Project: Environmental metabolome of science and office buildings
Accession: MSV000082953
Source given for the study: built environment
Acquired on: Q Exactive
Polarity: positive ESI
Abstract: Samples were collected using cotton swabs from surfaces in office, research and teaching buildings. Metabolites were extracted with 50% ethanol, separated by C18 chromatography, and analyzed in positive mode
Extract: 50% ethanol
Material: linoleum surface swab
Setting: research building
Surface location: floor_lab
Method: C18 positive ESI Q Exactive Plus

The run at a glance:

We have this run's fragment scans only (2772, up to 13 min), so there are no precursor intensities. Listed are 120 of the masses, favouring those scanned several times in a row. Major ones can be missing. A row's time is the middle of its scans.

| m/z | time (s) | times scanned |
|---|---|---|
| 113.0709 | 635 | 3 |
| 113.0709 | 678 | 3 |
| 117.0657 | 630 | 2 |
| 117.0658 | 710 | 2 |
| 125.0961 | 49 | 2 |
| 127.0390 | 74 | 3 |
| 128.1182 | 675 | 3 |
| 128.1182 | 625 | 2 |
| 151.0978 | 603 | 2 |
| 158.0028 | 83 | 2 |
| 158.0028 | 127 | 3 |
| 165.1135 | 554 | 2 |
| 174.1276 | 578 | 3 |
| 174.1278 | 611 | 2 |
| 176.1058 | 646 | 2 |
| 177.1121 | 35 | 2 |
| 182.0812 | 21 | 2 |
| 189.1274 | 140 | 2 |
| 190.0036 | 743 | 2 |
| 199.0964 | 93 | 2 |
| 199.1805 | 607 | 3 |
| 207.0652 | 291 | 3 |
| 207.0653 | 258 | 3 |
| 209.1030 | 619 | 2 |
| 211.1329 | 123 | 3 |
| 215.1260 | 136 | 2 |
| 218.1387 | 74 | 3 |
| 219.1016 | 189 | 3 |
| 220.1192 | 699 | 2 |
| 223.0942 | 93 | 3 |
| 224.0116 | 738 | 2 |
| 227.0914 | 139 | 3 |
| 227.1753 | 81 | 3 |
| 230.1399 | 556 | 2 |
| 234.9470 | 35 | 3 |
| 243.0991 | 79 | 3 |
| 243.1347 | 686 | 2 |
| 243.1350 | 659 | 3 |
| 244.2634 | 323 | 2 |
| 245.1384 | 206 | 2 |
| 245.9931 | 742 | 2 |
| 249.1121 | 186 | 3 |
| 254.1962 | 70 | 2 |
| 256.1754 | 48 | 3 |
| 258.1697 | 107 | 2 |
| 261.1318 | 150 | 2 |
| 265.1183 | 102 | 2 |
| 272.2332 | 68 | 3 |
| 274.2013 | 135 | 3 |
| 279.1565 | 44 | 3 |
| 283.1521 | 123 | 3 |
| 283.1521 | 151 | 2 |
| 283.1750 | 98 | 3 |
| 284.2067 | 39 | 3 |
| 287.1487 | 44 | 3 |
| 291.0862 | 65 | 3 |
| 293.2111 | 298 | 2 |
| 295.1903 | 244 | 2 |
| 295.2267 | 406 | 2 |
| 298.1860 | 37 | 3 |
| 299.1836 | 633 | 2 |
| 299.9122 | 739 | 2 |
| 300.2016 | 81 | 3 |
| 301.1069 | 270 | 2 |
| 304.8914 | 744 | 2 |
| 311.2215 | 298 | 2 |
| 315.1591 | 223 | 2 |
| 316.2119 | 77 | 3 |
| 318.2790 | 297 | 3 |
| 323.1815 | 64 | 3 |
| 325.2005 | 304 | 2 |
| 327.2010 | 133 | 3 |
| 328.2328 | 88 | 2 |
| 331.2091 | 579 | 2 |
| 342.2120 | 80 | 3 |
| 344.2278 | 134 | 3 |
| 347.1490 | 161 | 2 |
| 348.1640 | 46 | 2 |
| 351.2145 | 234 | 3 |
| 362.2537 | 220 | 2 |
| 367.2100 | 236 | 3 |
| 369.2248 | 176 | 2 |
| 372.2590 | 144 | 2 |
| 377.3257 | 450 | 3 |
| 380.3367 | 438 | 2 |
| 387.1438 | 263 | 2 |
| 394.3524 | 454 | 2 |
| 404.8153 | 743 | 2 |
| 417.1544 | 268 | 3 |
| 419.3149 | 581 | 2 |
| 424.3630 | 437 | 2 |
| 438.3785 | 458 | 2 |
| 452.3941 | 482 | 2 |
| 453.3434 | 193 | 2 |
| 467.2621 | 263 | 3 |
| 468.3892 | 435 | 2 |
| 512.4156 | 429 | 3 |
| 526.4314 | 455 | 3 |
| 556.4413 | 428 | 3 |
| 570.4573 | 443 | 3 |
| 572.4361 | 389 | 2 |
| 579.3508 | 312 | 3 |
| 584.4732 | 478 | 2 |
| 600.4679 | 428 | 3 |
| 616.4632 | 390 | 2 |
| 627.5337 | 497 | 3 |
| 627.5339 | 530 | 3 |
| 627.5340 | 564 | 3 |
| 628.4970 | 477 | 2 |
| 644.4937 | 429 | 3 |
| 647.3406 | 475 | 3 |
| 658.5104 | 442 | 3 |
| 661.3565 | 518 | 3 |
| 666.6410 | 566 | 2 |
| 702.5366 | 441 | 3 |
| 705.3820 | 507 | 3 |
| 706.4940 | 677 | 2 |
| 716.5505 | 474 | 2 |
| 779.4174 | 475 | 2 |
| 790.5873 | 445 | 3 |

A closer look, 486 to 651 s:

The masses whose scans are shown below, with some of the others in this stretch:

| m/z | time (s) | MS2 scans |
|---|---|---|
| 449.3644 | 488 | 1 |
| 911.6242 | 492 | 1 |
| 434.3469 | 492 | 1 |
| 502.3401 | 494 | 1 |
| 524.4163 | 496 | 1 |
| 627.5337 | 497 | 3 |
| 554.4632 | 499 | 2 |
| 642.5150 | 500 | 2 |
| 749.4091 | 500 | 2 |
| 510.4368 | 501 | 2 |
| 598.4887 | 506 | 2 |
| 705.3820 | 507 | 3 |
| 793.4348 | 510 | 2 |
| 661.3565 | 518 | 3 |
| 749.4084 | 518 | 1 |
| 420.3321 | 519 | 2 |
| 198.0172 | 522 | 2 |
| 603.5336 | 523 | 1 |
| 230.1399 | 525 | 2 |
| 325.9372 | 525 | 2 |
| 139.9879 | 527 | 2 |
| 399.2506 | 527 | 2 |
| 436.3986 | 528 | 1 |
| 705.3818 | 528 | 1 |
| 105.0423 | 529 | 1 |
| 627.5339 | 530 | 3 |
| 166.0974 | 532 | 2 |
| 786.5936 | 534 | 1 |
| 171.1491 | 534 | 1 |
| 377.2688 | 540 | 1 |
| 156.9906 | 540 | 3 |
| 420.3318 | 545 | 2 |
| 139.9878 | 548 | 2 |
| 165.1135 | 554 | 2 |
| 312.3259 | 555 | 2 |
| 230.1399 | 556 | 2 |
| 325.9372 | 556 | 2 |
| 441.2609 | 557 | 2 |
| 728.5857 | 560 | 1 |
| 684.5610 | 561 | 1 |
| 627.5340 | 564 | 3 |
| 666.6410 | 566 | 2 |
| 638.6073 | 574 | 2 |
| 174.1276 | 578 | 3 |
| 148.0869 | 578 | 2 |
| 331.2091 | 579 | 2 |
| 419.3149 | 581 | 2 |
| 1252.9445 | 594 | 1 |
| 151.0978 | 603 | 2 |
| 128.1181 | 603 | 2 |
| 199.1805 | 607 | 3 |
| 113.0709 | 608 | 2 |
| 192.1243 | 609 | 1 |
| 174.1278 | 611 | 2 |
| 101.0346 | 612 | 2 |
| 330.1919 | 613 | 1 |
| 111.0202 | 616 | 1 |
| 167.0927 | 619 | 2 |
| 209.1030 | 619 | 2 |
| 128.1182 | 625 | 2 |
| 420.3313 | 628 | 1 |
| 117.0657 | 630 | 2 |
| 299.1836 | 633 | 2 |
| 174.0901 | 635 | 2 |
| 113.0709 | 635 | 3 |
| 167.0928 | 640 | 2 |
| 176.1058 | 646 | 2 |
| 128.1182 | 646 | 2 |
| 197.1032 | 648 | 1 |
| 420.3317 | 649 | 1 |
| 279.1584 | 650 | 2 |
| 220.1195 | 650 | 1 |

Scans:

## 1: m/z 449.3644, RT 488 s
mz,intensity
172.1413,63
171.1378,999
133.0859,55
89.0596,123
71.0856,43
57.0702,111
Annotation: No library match. No confident formula. Small ions: 171.1378 C10H19O2+, 133.0859 C6H13O3+, 89.0596 C4H9O2+, 57.0702 C4H9+.

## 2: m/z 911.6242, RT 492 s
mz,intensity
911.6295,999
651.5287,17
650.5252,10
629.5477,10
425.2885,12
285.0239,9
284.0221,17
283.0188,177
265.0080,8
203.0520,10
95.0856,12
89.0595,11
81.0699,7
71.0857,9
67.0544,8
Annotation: Tentative composition C45H92NaO16+. This ion alone may not settle the call.

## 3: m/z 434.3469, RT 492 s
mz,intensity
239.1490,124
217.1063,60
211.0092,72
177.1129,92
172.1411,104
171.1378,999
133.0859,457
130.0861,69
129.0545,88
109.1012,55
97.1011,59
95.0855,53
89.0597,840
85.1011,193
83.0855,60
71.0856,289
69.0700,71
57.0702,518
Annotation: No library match. Formula candidates: C23H48NO6+, score 0.72. If C23H48NO6+: fragment formulas: 239.1490 C10H23O6+, 217.1063 C10H17O5+, 171.1378 C10H19O2+, 129.0545 C6H9O3+, 109.1012 C8H13+, 97.1011 C7H13+, 95.0855 C7H11+, 85.1011 C6H13+, 83.0855 C6H11+, 71.0856 C5H11+, 69.0700 C5H9+, 57.0702 C4H9+.

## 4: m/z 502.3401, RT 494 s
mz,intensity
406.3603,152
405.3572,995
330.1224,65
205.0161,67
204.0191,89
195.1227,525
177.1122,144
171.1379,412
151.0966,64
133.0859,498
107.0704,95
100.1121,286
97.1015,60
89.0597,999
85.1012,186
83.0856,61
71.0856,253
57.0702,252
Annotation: Composition C23H52NO8S+; not identified further. Likely class: Organic sulfuric acids and derivatives.
Peaks: 405.3572: C23H49O5+ | 205.0161: C7H9O5S+ | 195.1227: C8H19O5+ | 177.1122: C8H17O4+ | 171.1379: C10H19O2+ | 151.0966: C6H15O4+ | 133.0859: C6H13O3+ | 107.0704: C4H11O3+ | 97.1015: C7H13+ | 89.0597: C4H9O2+ | 85.1012: C6H13+ | 83.0856: C6H11+ | 71.0856: C5H11+ | 57.0702: C4H9+

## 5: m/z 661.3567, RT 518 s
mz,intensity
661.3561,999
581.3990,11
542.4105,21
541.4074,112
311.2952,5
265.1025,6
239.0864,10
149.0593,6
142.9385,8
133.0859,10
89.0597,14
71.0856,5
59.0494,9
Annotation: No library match. No confident formula. Neutral losses: SO3 to 581.3990. Small ions: 133.0859 C6H13O3+, 89.0597 C4H9O2+, 59.0494 C3H7O+.

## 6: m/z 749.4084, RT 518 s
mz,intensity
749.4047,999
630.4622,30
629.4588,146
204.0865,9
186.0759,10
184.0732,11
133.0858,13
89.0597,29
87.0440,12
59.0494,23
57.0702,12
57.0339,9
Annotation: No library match. No confident formula. Small ions: 133.0858 C6H13O3+, 89.0597 C4H9O2+, 87.0440 C4H7O2+, 59.0494 C3H7O+, 57.0702 C4H9+, 57.0339 C3H5O+. Commonly read as 89.0597 (polyethylene glycol unit), though other structures fit.

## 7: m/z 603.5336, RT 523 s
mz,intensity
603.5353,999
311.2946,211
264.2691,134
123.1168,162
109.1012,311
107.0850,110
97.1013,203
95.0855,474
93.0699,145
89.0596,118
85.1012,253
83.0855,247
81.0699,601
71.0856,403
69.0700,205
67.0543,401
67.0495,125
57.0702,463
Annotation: Ion C39H71O4+, likely [M+H-H2O]+ of C39H72O5; structure open. Likely class: Glycerolipids.
Peaks: 603.5353: precursor | 311.2946: C20H39O2+ | 123.1168: C9H15+ | 109.1012: C8H13+ | 107.0850: C8H11+ | 97.1013: C7H13+ | 95.0855: C7H11+ | 93.0699: C7H9+ | 85.1012: C6H13+ | 83.0855: C6H11+ | 81.0699: C6H9+ | 71.0856: C5H11+ | 69.0700: C5H9+ | 67.0543: C5H7+ | 57.0702: C4H9+

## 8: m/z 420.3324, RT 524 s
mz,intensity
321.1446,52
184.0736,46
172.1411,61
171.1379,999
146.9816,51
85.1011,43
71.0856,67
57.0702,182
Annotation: [M+NH4]+ of C22H42O6, probably Triethylene glycol bis(2-ethylhexanoate), CCCCC(CC)C(=O)OCCOCCOCCOC(=O)C(CC)CCCC.
Structure candidates for C22H42O6 [M+NH4]+, most likely first: 0.72 Triethylene glycol bis(2-ethylhexanoate), CCCCC(CC)C(=O)OCCOCCOCCOC(=O)C(CC)CCCC | 0.28 other
Peaks: 171.1379: C10H19O2+ from *CCOC(=O)C(CC)CCCC | 85.1011: C6H13+ | 71.0856: C5H11+ | 57.0702: C4H9+ from *CCCC

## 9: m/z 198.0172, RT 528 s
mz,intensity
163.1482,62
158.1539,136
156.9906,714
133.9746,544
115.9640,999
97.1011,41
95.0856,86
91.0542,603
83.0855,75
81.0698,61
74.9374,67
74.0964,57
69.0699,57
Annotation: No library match. No confident formula.

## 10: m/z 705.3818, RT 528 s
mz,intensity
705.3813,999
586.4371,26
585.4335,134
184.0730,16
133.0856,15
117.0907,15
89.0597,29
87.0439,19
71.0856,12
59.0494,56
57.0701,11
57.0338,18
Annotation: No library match. No confident formula. Small ions: 133.0856 C6H13O3+, 117.0907 C6H13O2+, 89.0597 C4H9O2+, 87.0439 C4H7O2+, 71.0856 C5H11+, 59.0494 C3H7O+, 57.0701 C4H9+, 57.0338 C3H5O+. Commonly read as 89.0597 (polyethylene glycol unit), though other structures fit.

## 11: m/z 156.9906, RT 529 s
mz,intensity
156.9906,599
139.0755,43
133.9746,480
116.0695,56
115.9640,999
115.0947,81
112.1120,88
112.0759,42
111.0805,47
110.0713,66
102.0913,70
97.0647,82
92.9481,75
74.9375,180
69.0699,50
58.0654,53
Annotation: Reads as inorganic or metal-containing ion.

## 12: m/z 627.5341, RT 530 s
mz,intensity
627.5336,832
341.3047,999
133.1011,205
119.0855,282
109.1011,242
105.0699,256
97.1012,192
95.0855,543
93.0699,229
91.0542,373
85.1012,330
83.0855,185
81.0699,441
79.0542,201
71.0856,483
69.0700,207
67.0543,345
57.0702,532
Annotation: Tentative composition C41H71O4+.
Peaks: 627.5336: precursor | 341.3047: C21H41O3+ | 133.1011: C10H13+ | 119.0855: C9H11+ | 109.1011: C8H13+ | 105.0699: C8H9+ | 97.1012: C7H13+ | 95.0855: C7H11+ | 93.0699: C7H9+ | 91.0542: C7H7+ | 85.1012: C6H13+ | 83.0855: C6H11+ | 81.0699: C6H9+ | 79.0542: C6H7+ | 71.0856: C5H11+ | 69.0700: C5H9+ | 67.0543: C5H7+ | 57.0702: C4H9+

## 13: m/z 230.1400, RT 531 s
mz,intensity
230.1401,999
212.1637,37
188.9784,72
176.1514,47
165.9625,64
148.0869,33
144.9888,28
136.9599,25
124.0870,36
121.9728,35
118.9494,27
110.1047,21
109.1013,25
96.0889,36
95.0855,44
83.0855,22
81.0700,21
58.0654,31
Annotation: Composition C12H16N5+; not identified further. This scan alone may not settle the call.

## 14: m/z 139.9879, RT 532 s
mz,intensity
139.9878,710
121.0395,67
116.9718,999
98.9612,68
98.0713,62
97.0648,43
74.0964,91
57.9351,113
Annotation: Reads as nickel adduct ion (NiC4H6N2+).

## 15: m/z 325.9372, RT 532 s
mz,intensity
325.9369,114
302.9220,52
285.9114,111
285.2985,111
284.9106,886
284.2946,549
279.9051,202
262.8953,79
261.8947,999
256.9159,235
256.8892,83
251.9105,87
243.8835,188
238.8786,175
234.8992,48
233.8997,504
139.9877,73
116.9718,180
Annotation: Reads as inorganic or metal-containing ion.

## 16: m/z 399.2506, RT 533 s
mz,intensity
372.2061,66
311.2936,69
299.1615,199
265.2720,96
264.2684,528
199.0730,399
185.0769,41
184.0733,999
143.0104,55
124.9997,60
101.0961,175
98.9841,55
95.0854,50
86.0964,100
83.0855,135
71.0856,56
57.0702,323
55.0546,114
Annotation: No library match. No confident formula. Small ions: 101.0961 C6H13O+, 95.0854 C7H11+, 86.0964 C5H12N+, 83.0855 C6H11+, 71.0856 C5H11+, 57.0702 C4H9+, 55.0546 C4H7+.

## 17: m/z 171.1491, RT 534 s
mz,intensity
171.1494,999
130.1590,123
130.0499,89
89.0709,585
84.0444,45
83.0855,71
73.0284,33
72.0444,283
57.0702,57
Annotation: [M+H]+ of C9H18N2O; best candidate, uncertain: 3-Cyclohexyl-1,1-dimethylurea, CN(C)C(=O)NC1CCCCC1.
Structure candidates for C9H18N2O [M+H]+, most likely first: 0.52 3-Cyclohexyl-1,1-dimethylurea, CN(C)C(=O)NC1CCCCC1 | 0.48 other
Peaks: 171.1494: precursor | 89.0709: C3H9N2O+ | 84.0444: C4H6NO+ | 83.0855: C6H11+ | 72.0444: C3H6NO+ | 57.0702: C4H9+

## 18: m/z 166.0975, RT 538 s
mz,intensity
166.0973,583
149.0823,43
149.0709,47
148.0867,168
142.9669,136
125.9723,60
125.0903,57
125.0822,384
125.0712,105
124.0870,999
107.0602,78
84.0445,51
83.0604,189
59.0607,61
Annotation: Ion C8H12N3O+, likely [M+H]+ of C8H11N3O; structure open.
Structure candidates for C8H11N3O [M+H]+, most likely first: 0.09 N-(2,5-dimethylpyrimidin-4-yl)acetamide, CC(=O)Nc1nc(C)ncc1C (in silico) | 0.04 CC(=O)Nc1cnc(C)nc1C (in silico) | 0.04 CC(=O)Nc1nc(C)cnc1C (in silico) | 0.83 other
Peaks: 166.0973: precursor | 149.0709: C8H9N2O+ | 148.0867: C8H10N3+ | 125.0712: C6H9N2O+ | 124.0870: C6H10N3+ | 107.0602: C6H7N2+ | 84.0445: C4H6NO+ | 83.0604: C4H7N2+ | 59.0607: C2H7N2+

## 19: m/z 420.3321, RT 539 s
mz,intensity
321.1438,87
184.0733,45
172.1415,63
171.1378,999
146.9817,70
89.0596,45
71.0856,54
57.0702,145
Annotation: [M+NH4]+ of C22H42O6; probably Triethylene glycol bis(2-ethylhexanoate), CCCCC(CC)C(=O)OCCOCCOCCOC(=O)C(CC)CCCC or a near isomer.
Structure candidates for C22H42O6 [M+NH4]+, most likely first: 0.37 Triethylene glycol bis(2-ethylhexanoate), CCCCC(CC)C(=O)OCCOCCOCCOC(=O)C(CC)CCCC | 0.63 other
Peaks: 171.1378: C10H19O2+ | 71.0856: C5H11+ | 57.0702: C4H9+

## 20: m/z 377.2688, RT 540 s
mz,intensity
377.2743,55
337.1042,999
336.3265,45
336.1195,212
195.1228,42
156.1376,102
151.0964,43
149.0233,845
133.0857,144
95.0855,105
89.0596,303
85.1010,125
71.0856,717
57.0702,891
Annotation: Ion C23H37O4+, likely [M+H]+ of C23H36O4; structure open.
Peaks: 151.0964: C6H15O4+ | 149.0233: C8H5O3+ | 95.0855: C7H11+ | 85.1010: C6H13+ | 71.0856: C5H11+ | 57.0702: C4H9+

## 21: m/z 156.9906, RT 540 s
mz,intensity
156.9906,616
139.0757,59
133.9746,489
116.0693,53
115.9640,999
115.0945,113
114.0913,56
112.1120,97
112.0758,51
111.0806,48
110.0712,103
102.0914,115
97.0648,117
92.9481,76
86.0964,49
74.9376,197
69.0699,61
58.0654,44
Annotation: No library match. No confident formula.

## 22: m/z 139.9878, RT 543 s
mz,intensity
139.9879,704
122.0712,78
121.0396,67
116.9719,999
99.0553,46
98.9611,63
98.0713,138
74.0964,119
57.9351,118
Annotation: Reads as inorganic or metal-containing ion. This scan alone may not settle the call.

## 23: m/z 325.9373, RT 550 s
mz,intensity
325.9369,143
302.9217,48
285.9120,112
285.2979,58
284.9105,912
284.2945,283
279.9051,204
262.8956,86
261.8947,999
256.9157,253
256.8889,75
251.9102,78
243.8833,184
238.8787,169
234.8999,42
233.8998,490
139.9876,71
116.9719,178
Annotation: Reads as inorganic or metal-containing ion.

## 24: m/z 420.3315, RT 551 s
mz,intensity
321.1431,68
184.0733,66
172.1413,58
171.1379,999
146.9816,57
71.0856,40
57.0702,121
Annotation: [M+NH4]+ of C22H42O6; probably Triethylene glycol bis(2-ethylhexanoate), CCCCC(CC)C(=O)OCCOCCOCCOC(=O)C(CC)CCCC or a near isomer.
Structure candidates for C22H42O6 [M+NH4]+, most likely first: 0.37 Triethylene glycol bis(2-ethylhexanoate), CCCCC(CC)C(=O)OCCOCCOCCOC(=O)C(CC)CCCC | 0.63 other
Peaks: 171.1379: C10H19O2+ | 71.0856: C5H11+ | 57.0702: C4H9+

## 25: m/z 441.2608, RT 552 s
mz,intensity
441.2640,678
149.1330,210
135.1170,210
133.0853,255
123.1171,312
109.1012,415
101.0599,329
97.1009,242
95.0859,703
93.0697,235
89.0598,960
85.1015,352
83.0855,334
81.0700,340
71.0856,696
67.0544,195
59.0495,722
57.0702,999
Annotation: [M+K]+ of C22H42O6; best candidate, uncertain: Triethylene glycol bis(2-ethylhexanoate), CCCCC(CC)C(=O)OCCOCCOCCOC(=O)C(CC)CCCC. This ion alone may not settle the call.
Peaks: 441.2640: precursor | 149.1330: C11H17+ | 135.1170: C10H15+ | 123.1171: C9H15+ | 109.1012: C8H13+ | 101.0599: C5H9O2+ | 97.1009: C7H13+ | 95.0859: C7H11+ | 93.0697: C7H9+ | 85.1015: C6H13+ | 83.0855: C6H11+ | 81.0700: C6H9+ | 71.0856: C5H11+ | 67.0544: C5H7+ | 59.0495: C3H7O+ | 57.0702: C4H9+

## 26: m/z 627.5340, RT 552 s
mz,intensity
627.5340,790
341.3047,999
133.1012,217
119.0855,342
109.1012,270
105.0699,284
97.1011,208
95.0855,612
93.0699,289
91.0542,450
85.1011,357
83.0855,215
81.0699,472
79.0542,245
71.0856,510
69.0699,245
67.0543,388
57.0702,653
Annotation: Tentative composition C41H71O4+.
Peaks: 627.5340: precursor | 341.3047: C21H41O3+ | 133.1012: C10H13+ | 119.0855: C9H11+ | 109.1012: C8H13+ | 105.0699: C8H9+ | 97.1011: C7H13+ | 95.0855: C7H11+ | 93.0699: C7H9+ | 91.0542: C7H7+ | 85.1011: C6H13+ | 83.0855: C6H11+ | 81.0699: C6H9+ | 79.0542: C6H7+ | 71.0856: C5H11+ | 69.0699: C5H9+ | 67.0543: C5H7+ | 57.0702: C4H9+

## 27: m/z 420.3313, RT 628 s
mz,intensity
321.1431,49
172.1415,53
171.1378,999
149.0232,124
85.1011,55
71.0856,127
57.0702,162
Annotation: [M+NH4]+ of C22H42O6; probably Triethylene glycol bis(2-ethylhexanoate), CCCCC(CC)C(=O)OCCOCCOCCOC(=O)C(CC)CCCC or a near isomer.
Structure candidates for C22H42O6 [M+NH4]+, most likely first: 0.37 Triethylene glycol bis(2-ethylhexanoate), CCCCC(CC)C(=O)OCCOCCOCCOC(=O)C(CC)CCCC | 0.63 other
Peaks: 171.1378: C10H19O2+ | 85.1011: C6H13+ | 71.0856: C5H11+ | 57.0702: C4H9+

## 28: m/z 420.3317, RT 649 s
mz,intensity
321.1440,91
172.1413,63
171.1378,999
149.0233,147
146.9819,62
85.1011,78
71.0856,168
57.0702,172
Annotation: [M+NH4]+ of C22H42O6; a weak lead is Triethylene glycol bis(2-ethylhexanoate), CCCCC(CC)C(=O)OCCOCCOCCOC(=O)C(CC)CCCC or something close to it.
Structure candidates for C22H42O6 [M+NH4]+, most likely first: 0.37 Triethylene glycol bis(2-ethylhexanoate), CCCCC(CC)C(=O)OCCOCCOCCOC(=O)C(CC)CCCC | 0.63 other
Peaks: 171.1378: C10H19O2+ | 85.1011: C6H13+ | 71.0856: C5H11+ | 57.0702: C4H9+

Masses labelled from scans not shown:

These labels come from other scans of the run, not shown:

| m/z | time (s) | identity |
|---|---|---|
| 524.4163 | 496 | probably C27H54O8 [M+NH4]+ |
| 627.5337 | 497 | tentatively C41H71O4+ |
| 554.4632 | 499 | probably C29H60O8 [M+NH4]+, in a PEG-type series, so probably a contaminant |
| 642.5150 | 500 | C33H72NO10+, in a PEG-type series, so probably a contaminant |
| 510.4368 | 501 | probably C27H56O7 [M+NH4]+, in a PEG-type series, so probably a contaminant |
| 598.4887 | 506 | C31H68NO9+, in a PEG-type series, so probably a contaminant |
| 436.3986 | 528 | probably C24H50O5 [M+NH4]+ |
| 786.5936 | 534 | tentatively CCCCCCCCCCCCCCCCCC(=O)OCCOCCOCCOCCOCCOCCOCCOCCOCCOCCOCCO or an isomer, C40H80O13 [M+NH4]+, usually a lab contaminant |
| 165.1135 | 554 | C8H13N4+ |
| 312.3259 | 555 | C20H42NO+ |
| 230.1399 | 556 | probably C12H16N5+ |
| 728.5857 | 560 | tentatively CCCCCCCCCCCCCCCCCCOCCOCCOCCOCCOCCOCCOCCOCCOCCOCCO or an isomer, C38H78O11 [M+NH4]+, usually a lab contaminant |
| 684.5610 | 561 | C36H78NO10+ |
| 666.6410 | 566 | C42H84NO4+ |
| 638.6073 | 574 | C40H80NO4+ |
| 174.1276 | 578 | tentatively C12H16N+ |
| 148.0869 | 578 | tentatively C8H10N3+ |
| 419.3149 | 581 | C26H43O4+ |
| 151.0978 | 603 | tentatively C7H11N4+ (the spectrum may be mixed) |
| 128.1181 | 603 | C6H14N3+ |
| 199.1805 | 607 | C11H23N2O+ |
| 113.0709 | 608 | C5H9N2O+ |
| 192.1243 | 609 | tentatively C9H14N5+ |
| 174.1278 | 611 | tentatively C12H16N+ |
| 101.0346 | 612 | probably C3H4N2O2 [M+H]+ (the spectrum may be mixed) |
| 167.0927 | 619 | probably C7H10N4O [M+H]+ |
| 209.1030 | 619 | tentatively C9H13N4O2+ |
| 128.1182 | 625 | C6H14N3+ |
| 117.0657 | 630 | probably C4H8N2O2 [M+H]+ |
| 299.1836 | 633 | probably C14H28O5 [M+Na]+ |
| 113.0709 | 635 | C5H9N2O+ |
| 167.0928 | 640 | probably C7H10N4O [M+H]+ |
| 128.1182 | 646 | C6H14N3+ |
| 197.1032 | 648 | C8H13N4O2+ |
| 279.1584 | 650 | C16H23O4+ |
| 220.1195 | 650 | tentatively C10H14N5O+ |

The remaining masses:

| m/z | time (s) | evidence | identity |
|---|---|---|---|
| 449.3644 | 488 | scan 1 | unknown |
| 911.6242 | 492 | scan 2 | tentatively C45H92NaO16+ |
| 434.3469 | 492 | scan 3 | unknown |
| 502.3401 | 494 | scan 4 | C23H52NO8S+ |
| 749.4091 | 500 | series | probably a PEG-type polymer or detergent, in a series 44.026 Da apart in neutral mass |
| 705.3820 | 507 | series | probably a PEG-type polymer or detergent, in a series 44.026 Da apart in neutral mass |
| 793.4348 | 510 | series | probably a PEG-type polymer or detergent, in a series 44.026 Da apart in neutral mass |
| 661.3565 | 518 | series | probably a PEG-type polymer or detergent, in a series 44.026 Da apart in neutral mass |
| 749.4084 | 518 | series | probably a PEG-type polymer or detergent, in a series 44.026 Da apart in neutral mass |
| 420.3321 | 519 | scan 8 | likely Triethylene glycol bis(2-ethylhexanoate), C22H42O6 [M+NH4]+, usually a lab contaminant |
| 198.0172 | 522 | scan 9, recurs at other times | unknown (perhaps background, or a peak's tail) |
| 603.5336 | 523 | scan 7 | probably C39H72O5 [M+H-H2O]+ |
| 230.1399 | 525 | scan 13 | probably C12H16N5+ |
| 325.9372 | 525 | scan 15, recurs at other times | probably an inorganic or metal-containing ion (perhaps background, or a peak's tail) |
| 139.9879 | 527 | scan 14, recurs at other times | probably a nickel adduct ion (perhaps background, or a peak's tail) |
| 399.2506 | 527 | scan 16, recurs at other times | unknown (perhaps background, or a peak's tail) |
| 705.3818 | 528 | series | probably a PEG-type polymer or detergent, in a series 44.026 Da apart in neutral mass |
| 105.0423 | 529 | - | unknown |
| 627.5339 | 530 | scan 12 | tentatively C41H71O4+ |
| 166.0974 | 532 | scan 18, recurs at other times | probably C8H11N3O [M+H]+ (perhaps background, or a peak's tail) |
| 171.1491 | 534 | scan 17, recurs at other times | tentatively 3-Cyclohexyl-1,1-dimethylurea, C9H18N2O [M+H]+ (perhaps background, or a peak's tail) |
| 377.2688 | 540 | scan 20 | probably C23H36O4 [M+H]+ |
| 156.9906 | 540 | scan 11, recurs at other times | probably an inorganic or metal-containing ion (perhaps background, or a peak's tail) |
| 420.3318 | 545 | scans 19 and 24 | likely Triethylene glycol bis(2-ethylhexanoate) or an isomer, C22H42O6 [M+NH4]+, usually a lab contaminant |
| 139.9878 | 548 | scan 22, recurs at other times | probably an inorganic or metal-containing ion (perhaps background, or a peak's tail) |
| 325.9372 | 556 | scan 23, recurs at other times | probably an inorganic or metal-containing ion (perhaps background, or a peak's tail) |
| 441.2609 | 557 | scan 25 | tentatively Triethylene glycol bis(2-ethylhexanoate), C22H42O6 [M+K]+, usually a lab contaminant |
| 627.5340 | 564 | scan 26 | tentatively C41H71O4+ |
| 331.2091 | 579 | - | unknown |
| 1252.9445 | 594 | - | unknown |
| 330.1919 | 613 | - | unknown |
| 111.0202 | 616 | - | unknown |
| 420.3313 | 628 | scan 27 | likely Triethylene glycol bis(2-ethylhexanoate) or an isomer, C22H42O6 [M+NH4]+, usually a lab contaminant |
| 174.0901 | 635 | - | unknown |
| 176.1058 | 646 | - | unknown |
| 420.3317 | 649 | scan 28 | tentatively Triethylene glycol bis(2-ethylhexanoate) or an isomer, C22H42O6 [M+NH4]+, usually a lab contaminant |